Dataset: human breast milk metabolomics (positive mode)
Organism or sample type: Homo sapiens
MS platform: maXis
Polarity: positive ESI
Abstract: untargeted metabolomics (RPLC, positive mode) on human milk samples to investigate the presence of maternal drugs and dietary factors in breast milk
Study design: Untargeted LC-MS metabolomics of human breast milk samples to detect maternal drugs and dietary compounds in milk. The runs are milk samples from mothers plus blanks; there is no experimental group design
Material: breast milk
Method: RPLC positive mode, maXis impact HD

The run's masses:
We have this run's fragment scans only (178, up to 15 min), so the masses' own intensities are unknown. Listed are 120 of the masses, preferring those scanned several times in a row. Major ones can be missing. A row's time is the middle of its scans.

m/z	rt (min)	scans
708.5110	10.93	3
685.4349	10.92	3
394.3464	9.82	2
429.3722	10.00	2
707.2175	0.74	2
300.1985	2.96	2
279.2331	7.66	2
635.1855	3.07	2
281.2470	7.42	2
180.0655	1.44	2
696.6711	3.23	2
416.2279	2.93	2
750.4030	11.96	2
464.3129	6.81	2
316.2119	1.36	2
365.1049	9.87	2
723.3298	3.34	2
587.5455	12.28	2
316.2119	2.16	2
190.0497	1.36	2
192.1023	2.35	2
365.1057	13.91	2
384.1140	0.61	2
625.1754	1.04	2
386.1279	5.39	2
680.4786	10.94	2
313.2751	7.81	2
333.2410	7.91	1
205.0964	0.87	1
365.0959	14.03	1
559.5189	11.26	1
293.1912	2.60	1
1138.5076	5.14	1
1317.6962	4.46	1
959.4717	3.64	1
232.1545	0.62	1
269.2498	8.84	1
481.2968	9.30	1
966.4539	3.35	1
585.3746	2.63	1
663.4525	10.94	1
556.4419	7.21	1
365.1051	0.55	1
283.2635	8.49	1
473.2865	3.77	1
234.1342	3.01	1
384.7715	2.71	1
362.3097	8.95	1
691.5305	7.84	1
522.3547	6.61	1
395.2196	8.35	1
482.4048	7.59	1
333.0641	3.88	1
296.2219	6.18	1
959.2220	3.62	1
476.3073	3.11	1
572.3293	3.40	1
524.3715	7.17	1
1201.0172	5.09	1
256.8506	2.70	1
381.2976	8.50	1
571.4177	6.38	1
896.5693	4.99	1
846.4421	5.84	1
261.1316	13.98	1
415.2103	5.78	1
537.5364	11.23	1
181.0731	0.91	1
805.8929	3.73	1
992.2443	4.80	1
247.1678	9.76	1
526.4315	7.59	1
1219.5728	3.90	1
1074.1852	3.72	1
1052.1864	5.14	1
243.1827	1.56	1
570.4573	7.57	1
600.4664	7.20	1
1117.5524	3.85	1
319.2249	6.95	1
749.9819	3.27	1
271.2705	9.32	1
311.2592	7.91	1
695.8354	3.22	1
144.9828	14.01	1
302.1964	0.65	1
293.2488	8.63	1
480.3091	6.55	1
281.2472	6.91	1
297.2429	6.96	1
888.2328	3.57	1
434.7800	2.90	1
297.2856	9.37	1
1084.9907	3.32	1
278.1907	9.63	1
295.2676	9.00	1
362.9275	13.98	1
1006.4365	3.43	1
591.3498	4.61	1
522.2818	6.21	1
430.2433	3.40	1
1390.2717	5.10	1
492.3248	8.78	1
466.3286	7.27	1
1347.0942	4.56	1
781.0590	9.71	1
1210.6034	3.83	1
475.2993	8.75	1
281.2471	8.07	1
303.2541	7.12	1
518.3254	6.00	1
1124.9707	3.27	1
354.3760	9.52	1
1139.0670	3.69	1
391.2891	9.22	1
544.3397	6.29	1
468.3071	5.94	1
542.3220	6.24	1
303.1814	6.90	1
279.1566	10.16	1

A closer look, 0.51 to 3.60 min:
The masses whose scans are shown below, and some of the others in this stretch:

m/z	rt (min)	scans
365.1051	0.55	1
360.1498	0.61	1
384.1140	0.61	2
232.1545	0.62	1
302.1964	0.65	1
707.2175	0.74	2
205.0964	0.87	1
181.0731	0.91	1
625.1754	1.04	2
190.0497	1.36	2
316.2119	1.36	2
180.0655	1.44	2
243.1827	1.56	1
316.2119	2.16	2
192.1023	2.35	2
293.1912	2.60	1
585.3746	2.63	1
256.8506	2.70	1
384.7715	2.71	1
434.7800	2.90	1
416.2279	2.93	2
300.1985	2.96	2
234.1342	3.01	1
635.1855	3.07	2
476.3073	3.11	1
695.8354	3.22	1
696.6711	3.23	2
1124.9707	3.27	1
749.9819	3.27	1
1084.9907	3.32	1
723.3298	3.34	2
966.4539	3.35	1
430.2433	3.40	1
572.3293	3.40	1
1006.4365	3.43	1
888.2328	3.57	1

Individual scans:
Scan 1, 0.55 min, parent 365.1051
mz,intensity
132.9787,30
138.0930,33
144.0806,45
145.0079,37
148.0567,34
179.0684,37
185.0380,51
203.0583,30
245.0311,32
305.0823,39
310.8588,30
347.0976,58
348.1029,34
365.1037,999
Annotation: Tentative composition C12H22NaO11+. A better scan would help confirm this.

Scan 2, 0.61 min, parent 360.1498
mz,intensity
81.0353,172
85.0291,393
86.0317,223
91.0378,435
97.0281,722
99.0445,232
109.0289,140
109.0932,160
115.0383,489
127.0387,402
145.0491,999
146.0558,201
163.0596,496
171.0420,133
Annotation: Ion C12H26NO11+, likely [M+NH4]+ of C12H22O11; structure open. (p = 0.90).
Assigned peaks:
- 81.0353 C5H5O+
- 85.0291 C4H5O2+
- 91.0378 C3H7O3+
- 97.0281 C5H5O2+
- 99.0445 C5H7O2+
- 109.0289 C6H5O2+
- 115.0383 C5H7O3+
- 127.0387 C6H7O3+
- 145.0491 C6H9O4+
- 163.0596 C6H11O5+

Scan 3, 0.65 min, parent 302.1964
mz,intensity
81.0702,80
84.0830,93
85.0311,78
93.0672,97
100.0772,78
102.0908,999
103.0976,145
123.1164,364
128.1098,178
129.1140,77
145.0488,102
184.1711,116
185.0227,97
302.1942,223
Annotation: Tentative composition C15H28NO5+. (p = 0.54).
Structure candidates for C15H27NO5 [M+H]+, most likely first:
- CC1(C)CC(OC(=O)CCC(=O)O)CC(C)(C)N1CCO: 8%
- CCON1C(C)(C)CC(OC(=O)CCC(=O)O)CC1(C)C: 4%
- none of these: 88%
Assigned peaks:
- 81.0702 C6H9+
- 100.0772 C5H10NO+
- 102.0908 C5H12NO+
- 123.1164 C9H15+
- 145.0488 C6H9O4+
- 184.1711 C11H22NO+
- 302.1942 C15H28NO5+ (precursor)

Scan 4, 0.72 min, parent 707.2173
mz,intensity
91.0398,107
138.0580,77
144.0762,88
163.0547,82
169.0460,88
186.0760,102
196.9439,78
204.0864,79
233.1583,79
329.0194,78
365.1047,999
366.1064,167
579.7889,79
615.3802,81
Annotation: Tentative composition C24H44NaO22+. A better scan would help confirm this. (p = 0.78).
Assigned peaks:
- 91.0398 C3H7O3+
- 163.0547 C13H7+
- 169.0460 C6H10NaO4+

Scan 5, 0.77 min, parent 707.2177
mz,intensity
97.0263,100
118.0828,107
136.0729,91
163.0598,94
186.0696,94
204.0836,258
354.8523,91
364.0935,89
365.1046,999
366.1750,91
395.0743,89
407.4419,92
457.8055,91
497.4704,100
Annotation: Tentative composition C24H44NaO22+. A better scan would help confirm this. (p = 0.78).
Assigned peaks:
- 97.0263 C3H6NaO2+
- 163.0598 C6H11O5+

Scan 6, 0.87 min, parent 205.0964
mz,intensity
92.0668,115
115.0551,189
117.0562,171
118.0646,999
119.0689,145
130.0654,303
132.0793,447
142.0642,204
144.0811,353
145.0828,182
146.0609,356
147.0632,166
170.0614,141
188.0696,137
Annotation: Tentatively Tryptophan, NC(Cc1c[nH]c2ccccc12)C(=O)O (C11H12N2O2, [M+H]+). (p = 0.68). Likely class: Indoles and derivatives.
Structure candidates for C11H12N2O2 [M+H]+, most likely first:
- Tryptophan, NC(Cc1c[nH]c2ccccc12)C(=O)O: 68%
- none of these: 32%
Assigned peaks:
- 115.0551 C9H7+
- 118.0646 C8H8N+
- 130.0654 C9H8N+
- 142.0642 C10H8N+
- 144.0811 C10H10N+
- 146.0609 C9H8NO+
- 170.0614 C11H8NO+
- 188.0696 C11H10NO2+

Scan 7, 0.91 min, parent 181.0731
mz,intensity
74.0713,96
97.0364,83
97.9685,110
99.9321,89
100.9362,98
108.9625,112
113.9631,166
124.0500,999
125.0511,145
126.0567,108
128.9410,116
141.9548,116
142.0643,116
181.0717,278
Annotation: Ion C7H9N4O2+, likely [M+H]+ of C7H8N4O2; structure open. (p = 0.85).
Structure candidates for C7H8N4O2 [M+H]+, most likely first:
- Paraxanthine, Cn1c(O)nc2ncn(C)c2c1=O: 17%
- Theophylline, Cn1c(=O)c2[nH]cnc2n(C)c1=O: 13%
- Theobromine, Cn1cnc2c1c(=O)[nH]c(=O)n2C: 8%
- none of these: 62%
Assigned peaks:
- 124.0500 C5H6N3O+
- 181.0717 C7H9N4O2+ (precursor)

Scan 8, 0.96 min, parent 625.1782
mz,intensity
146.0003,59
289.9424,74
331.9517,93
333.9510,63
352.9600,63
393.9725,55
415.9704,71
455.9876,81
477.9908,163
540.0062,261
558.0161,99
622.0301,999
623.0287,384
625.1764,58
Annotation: Composition C28H33O16+; not identified further. Some main peaks are unassigned, so the spectrum may be mixed.

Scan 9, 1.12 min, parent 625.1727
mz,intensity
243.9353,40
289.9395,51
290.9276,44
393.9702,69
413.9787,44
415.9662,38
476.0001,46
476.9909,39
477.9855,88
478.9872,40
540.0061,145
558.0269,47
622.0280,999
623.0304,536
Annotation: Composition C28H33O16+; not identified further. Some main peaks are unassigned, so the spectrum may be mixed.

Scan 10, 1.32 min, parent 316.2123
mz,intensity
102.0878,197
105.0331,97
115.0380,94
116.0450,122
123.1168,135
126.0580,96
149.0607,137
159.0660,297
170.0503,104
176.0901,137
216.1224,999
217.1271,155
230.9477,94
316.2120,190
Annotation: Tentatively COC(=O)CCC(=O)OCCN1C(C)(C)CC(O)CC1(C)C (C16H29NO5, [M+H]+). (p = 0.54).
Structure candidates for C16H29NO5 [M+H]+, most likely first:
- COC(=O)CCC(=O)OCCN1C(C)(C)CC(O)CC1(C)C: 54%
- C=C(CC(=O)OC)OOCCN1C(C)(C)CC(O)CC1(C)C: 6%
- none of these: 40%
Assigned peaks:
- 105.0331 C7H5O+
- 115.0380 C5H7O3+
- 123.1168 C9H15+
- 149.0607 C9H9O2+
- 159.0660 C7H11O4+
- 216.1224 C10H18NO4+
- 316.2120 C16H30NO5+ (precursor)

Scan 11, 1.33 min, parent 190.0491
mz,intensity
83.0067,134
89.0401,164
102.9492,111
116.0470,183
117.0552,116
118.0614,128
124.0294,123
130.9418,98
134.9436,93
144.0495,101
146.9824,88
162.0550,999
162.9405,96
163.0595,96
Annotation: Ion C10H8NO3+, likely [M+H]+ of C10H7NO3; structure open. (p = 0.88).
Structure candidates for C10H7NO3 [M+H]+, most likely first:
- Kynurenic acid, O=C(O)c1cc(=O)c2ccccc2[nH]1: 33%
- 8-hydroxy-2-quinolinecarboxylic acid, O=C(O)c1ccc2cccc(O)c2n1: 4%
- none of these: 63%
Assigned peaks:
- 89.0401 C7H5+
- 162.0550 C9H8NO2+

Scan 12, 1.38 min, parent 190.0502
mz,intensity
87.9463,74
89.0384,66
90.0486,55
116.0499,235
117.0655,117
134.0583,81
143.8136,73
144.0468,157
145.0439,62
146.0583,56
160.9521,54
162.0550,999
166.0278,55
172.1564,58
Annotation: Composition C10H8NO3+; not identified further. A better scan would help confirm this. (p = 0.98).
Assigned peaks:
- 89.0384 C7H5+
- 116.0499 C8H6N+
- 162.0550 C9H8NO2+

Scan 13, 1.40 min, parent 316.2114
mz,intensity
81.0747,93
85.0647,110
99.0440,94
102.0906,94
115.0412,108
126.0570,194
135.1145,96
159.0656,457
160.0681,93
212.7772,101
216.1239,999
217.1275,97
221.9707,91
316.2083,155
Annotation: Tentative composition C16H30NO5+. (p = 0.66).
Structure candidates for C16H29NO5 [M+H]+, most likely first:
- COC(=O)CCC(=O)OCCN1C(C)(C)CC(O)CC1(C)C: 44%
- C=C(CC(=O)OC)OOCCN1C(C)(C)CC(O)CC1(C)C: 10%
- none of these: 46%
Assigned peaks:
- 85.0647 C5H9O+
- 99.0440 C5H7O2+
- 102.0906 C5H12NO+
- 159.0656 C7H11O4+
- 216.1239 C10H18NO4+

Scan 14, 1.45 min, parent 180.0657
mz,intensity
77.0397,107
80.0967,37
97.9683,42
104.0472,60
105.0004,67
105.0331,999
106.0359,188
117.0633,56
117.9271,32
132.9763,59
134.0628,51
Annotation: Composition C9H10NO3+; not identified further. A better scan would help confirm this. (p = 0.97).
Assigned peaks:
- 77.0397 C6H5+
- 105.0331 C7H5O+

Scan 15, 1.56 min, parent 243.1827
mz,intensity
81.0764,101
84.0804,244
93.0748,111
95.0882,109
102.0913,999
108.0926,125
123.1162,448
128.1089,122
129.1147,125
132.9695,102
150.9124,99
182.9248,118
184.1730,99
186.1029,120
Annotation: Small ions: 128.1089 C7H14NO+, 84.0804 C5H10N+. Possible markers: 84.0804 (lysine or pipecolate immonium). Formula candidates: C11H23N4O2+ 0.08.

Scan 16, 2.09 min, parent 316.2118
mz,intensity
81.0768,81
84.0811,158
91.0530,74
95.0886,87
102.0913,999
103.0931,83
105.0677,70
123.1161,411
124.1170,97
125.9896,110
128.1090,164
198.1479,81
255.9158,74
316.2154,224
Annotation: Tentatively COC(=O)CCC(=O)OCCN1C(C)(C)CC(O)CC1(C)C (C16H29NO5, [M+H]+). A better scan would help confirm this. (p = 0.56).
Structure candidates for C16H29NO5 [M+H]+, most likely first:
- COC(=O)CCC(=O)OCCN1C(C)(C)CC(O)CC1(C)C: 56%
- C=C(CC(=O)OC)OOCCN1C(C)(C)CC(O)CC1(C)C: 3%
- none of these: 41%
Assigned peaks:
- 84.0811 C5H10N+
- 91.0530 C7H7+
- 102.0913 C5H12NO+
- 123.1161 C9H15+
- 198.1479 C11H20NO2+
- 316.2154 C16H30NO5+ (precursor)

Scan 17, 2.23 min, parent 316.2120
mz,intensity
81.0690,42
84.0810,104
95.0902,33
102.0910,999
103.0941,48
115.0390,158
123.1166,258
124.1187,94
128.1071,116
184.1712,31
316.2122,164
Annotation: Ion C16H30NO5+, likely [M+H]+ of C16H29NO5; structure open. (p = 0.89). Likely class: Fatty Acyls.
Structure candidates for C16H29NO5 [M+H]+, most likely first:
- COC(=O)CCC(=O)OCCN1C(C)(C)CC(O)CC1(C)C: 11%
- CC1(C)CC(OC(=O)CCCC(=O)O)CC(C)(C)N1CCO (in silico): 3%
- COC(=O)CCC(=O)OC1CC(C)(C)N(CCO)C(C)(C)C1 (in silico): 3%
- none of these: 83%
Assigned peaks:
- 81.0690 C6H9+
- 84.0810 C5H10N+
- 102.0910 C5H12NO+
- 115.0390 C5H7O3+
- 123.1166 C9H15+
- 128.1071 C7H14NO+
- 316.2122 C16H30NO5+ (precursor)

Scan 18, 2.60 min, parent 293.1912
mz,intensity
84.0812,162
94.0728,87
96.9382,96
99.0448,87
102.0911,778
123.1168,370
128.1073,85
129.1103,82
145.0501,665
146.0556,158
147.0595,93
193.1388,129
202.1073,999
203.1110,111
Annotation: Small ions: 84.0812 C5H10N+. Possible markers: 84.0812 (lysine or pipecolate immonium).

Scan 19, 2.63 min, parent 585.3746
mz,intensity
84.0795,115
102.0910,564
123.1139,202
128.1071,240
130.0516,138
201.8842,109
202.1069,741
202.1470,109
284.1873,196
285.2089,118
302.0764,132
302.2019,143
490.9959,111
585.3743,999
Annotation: Tentative composition C30H53N2O9+. A better scan would help confirm this. (p = 0.73).
Assigned peaks:
- 84.0795 C5H10N+
- 102.0910 C5H12NO+
- 128.1071 C7H14NO+
- 130.0516 C5H8NO3+
- 202.1069 C9H16NO4+
- 284.1873 C15H26NO4+
- 585.3743 C30H53N2O9+ (precursor)

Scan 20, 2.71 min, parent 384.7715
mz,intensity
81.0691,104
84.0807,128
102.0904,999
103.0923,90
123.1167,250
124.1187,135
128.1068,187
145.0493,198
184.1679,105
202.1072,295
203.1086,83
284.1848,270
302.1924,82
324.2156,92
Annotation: Small ions: 84.0807 C5H10N+.

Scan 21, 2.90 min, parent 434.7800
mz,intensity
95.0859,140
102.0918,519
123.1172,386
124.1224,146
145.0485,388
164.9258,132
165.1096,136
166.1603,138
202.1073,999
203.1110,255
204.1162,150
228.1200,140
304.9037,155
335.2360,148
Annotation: Small ions: 166.1603 C11H20N+, 123.1172 C9H15+, 95.0859 C7H11+.

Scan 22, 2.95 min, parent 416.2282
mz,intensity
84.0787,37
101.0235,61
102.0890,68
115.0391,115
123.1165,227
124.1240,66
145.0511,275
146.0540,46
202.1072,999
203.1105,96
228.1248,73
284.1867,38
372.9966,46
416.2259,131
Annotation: Ion C20H34NO8+, likely [M+H]+ of C20H33NO8; structure open. (p = 0.79).
Structure candidates for C20H33NO8 [M+H]+, most likely first:
- COC(=O)CCC(=O)OC1CC(C)(C)N(CCOC(=O)CCC(=O)O)C(C)(C)C1 (in silico): 18%
- none of these: 82%
Assigned peaks:
- 101.0235 C4H5O3+
- 115.0391 C5H7O3+
- 123.1165 C9H15+
- 145.0511 C6H9O4+
- 202.1072 C9H16NO4+
- 228.1248 C11H18NO4+
- 416.2259 C20H34NO8+ (precursor)

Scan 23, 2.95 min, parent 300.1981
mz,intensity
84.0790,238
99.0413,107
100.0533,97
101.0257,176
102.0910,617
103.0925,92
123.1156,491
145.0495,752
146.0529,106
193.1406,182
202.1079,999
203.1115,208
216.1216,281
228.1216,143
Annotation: Reads as magnesium adduct ion (MgC12H31NO4Na+). (p = 0.56)

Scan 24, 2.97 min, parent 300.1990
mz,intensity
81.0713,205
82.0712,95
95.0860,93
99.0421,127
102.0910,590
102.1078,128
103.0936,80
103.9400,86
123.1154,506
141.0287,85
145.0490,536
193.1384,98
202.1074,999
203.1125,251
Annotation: Reads as magnesium adduct ion (MgC12H31NO4Na+). (p = 0.56)

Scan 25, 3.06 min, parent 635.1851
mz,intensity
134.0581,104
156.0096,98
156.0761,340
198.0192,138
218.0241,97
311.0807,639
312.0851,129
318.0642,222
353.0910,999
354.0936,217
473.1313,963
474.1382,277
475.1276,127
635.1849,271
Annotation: Likely COc1cc(NS(=O)(=O)c2ccc(NC3OC(CO)C(OC4OC(CO)C(O)C(O)C4O)C(O)C3O)cc2)nc(OC)n1 or a close isomer (C24H34N4O14S, [M+H]+). (p = 0.72).
Assigned peaks:
- 156.0761 C6H10N3O2+
- 635.1849 C24H35N4O14S+ (precursor)

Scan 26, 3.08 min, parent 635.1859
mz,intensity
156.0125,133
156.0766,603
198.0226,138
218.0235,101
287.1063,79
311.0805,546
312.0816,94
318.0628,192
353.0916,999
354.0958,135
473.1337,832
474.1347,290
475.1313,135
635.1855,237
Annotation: Likely COc1cc(NS(=O)(=O)c2ccc(NC3OC(CO)C(OC4OC(CO)C(O)C(O)C4O)C(O)C3O)cc2)nc(OC)n1 or a close isomer (C24H34N4O14S, [M+H]+). (p = 0.73).
Assigned peaks:
- 156.0125 C6H6NO2S+
- 156.0766 C6H10N3O2+
- 198.0226 C8H8NO3S+
- 635.1855 C24H35N4O14S+ (precursor)

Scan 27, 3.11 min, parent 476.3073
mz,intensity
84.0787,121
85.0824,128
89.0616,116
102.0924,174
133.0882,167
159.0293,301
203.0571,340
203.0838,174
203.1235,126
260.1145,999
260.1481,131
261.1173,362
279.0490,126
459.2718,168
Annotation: Tentative composition C20H46NO11+. A better scan would help confirm this. (p = 0.69).
Assigned peaks:
- 159.0293 C6H7O5+
- 203.0571 C8H11O6+
- 260.1145 C11H18NO6+
- 260.1481 C12H22NO5+

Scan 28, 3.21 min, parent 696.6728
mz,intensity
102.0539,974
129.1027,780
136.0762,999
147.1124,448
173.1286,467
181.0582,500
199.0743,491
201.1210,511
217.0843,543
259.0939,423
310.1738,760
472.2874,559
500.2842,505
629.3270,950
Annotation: Small ions: 102.0539 C4H8NO2+.

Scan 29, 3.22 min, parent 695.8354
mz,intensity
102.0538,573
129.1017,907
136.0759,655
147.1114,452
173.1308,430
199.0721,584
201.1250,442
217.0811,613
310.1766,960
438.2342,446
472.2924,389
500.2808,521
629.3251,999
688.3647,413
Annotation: Small ions: 102.0538 C4H8NO2+.

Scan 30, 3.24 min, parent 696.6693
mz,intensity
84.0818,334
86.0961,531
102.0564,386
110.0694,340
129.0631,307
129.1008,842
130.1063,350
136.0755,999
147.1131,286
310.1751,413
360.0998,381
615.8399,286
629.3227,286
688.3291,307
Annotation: Small ions: 102.0564 C4H8NO2+, 86.0961 C5H12N+, 84.0818 C5H10N+. Possible markers: 86.0961 (leucine or isoleucine immonium), 84.0818 (lysine or pipecolate immonium).

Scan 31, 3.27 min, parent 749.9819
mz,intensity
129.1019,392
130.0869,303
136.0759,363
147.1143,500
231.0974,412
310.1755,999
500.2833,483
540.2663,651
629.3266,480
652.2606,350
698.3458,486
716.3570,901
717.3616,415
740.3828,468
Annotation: No confident match or formula.

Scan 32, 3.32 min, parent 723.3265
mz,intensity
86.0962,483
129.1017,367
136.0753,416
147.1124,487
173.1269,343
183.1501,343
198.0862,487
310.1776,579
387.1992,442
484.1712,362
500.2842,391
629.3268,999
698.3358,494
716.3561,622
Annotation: Small ions: 86.0962 C5H12N+. Possible markers: 86.0962 (leucine or isoleucine immonium).

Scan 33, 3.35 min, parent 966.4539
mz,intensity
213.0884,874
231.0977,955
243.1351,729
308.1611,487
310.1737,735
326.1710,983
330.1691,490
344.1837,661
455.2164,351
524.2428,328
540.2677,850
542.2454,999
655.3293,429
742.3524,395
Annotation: No annotation.

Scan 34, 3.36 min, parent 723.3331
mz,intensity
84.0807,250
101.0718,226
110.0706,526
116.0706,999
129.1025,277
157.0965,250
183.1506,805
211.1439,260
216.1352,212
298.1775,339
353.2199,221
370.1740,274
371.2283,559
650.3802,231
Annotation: Small ions: 116.0706 C5H10NO2+, 101.0718 C4H9N2O+, 84.0807 C5H10N+. Possible markers: 84.0807 (lysine or pipecolate immonium).

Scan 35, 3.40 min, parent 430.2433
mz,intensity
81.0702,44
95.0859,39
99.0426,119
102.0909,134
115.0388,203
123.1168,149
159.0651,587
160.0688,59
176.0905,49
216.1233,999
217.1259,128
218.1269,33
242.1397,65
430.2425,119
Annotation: [M+H]+ of C21H35NO8, probably COC(=O)CCC(=O)OCCN1C(C)(C)CC(OC(=O)CCC(=O)OC)CC1(C)C. (p = 0.77). Likely class: Carboxylic acids and derivatives.
Structure candidates for C21H35NO8 [M+H]+, most likely first:
- COC(=O)CCC(=O)OCCN1C(C)(C)CC(OC(=O)CCC(=O)OC)CC1(C)C: 77%
- none of these: 23%
Assigned peaks:
- 81.0702 C6H9+
- 99.0426 C5H7O2+
- 102.0909 C5H12NO+
- 115.0388 C5H7O3+ from *C(=O)CCC(=O)OC
- 123.1168 C9H15+
- 159.0651 C7H11O4+ from *CCOC(=O)CCC(=O)OC
- 176.0905 C7H14NO4+
- 216.1233 C10H18NO4+
- 242.1397 C12H20NO4+
- 430.2425 C21H36NO8+ (precursor)

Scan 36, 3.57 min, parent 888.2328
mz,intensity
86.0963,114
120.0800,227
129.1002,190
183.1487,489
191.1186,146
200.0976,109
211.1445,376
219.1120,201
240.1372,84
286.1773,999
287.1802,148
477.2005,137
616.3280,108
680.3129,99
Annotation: Small ions: 86.0963 C5H12N+.

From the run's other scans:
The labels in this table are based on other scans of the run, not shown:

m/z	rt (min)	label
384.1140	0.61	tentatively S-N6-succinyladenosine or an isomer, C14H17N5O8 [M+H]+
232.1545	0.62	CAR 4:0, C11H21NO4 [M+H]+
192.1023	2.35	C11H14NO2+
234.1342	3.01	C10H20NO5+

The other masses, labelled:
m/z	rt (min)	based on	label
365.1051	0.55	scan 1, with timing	probably [M+Na]+ of the molecule that gives 360.1498 (C12H22O11)
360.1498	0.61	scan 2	probably C12H22O11 [M+NH4]+
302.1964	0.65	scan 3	tentatively C15H28NO5+
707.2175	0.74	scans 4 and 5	tentatively C24H44NaO22+
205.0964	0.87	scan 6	tentatively Tryptophan, C11H12N2O2 [M+H]+
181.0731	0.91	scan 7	probably C7H8N4O2 [M+H]+
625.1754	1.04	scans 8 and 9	probably C28H33O16+ (the spectrum may be mixed)
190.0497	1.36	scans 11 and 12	probably C10H7NO3 [M+H]+
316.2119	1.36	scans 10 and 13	tentatively COC(=O)CCC(=O)OCCN1C(C)(C)CC(O)CC1(C)C, C16H29NO5 [M+H]+, usually a lab contaminant
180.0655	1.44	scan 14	probably C9H10NO3+
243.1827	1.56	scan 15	unknown
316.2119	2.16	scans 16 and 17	tentatively COC(=O)CCC(=O)OCCN1C(C)(C)CC(O)CC1(C)C, C16H29NO5 [M+H]+, usually a lab contaminant
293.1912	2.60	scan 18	unknown
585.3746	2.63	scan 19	tentatively C30H53N2O9+
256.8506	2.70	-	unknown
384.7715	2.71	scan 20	unknown
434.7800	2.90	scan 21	unknown
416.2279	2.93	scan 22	probably C20H33NO8 [M+H]+
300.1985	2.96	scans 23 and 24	probably a magnesium adduct ion
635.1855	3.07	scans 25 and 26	likely COc1cc(NS(=O)(=O)c2ccc(NC3OC(CO)C(OC4OC(CO)C(O)C(O)C4O)C(O)C3O)cc2)nc(OC)n1 or an isomer, C24H34N4O14S [M+H]+
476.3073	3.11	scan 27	tentatively C20H46NO11+
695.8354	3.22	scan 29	unknown
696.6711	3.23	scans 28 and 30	unknown
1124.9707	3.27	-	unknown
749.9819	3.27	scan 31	unknown
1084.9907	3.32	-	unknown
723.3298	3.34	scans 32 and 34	unknown
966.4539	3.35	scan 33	unknown
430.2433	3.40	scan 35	likely COC(=O)CCC(=O)OCCN1C(C)(C)CC(OC(=O)CCC(=O)OC)CC1(C)C, C21H35NO8 [M+H]+, usually a lab contaminant
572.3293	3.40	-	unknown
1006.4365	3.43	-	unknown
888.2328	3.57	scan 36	unknown

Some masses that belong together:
- At 0.61 min, 2 masses probably come from one molecule, C12H22O11: 360.1498 [M+NH4]+ and 365.1051 [M+Na]+.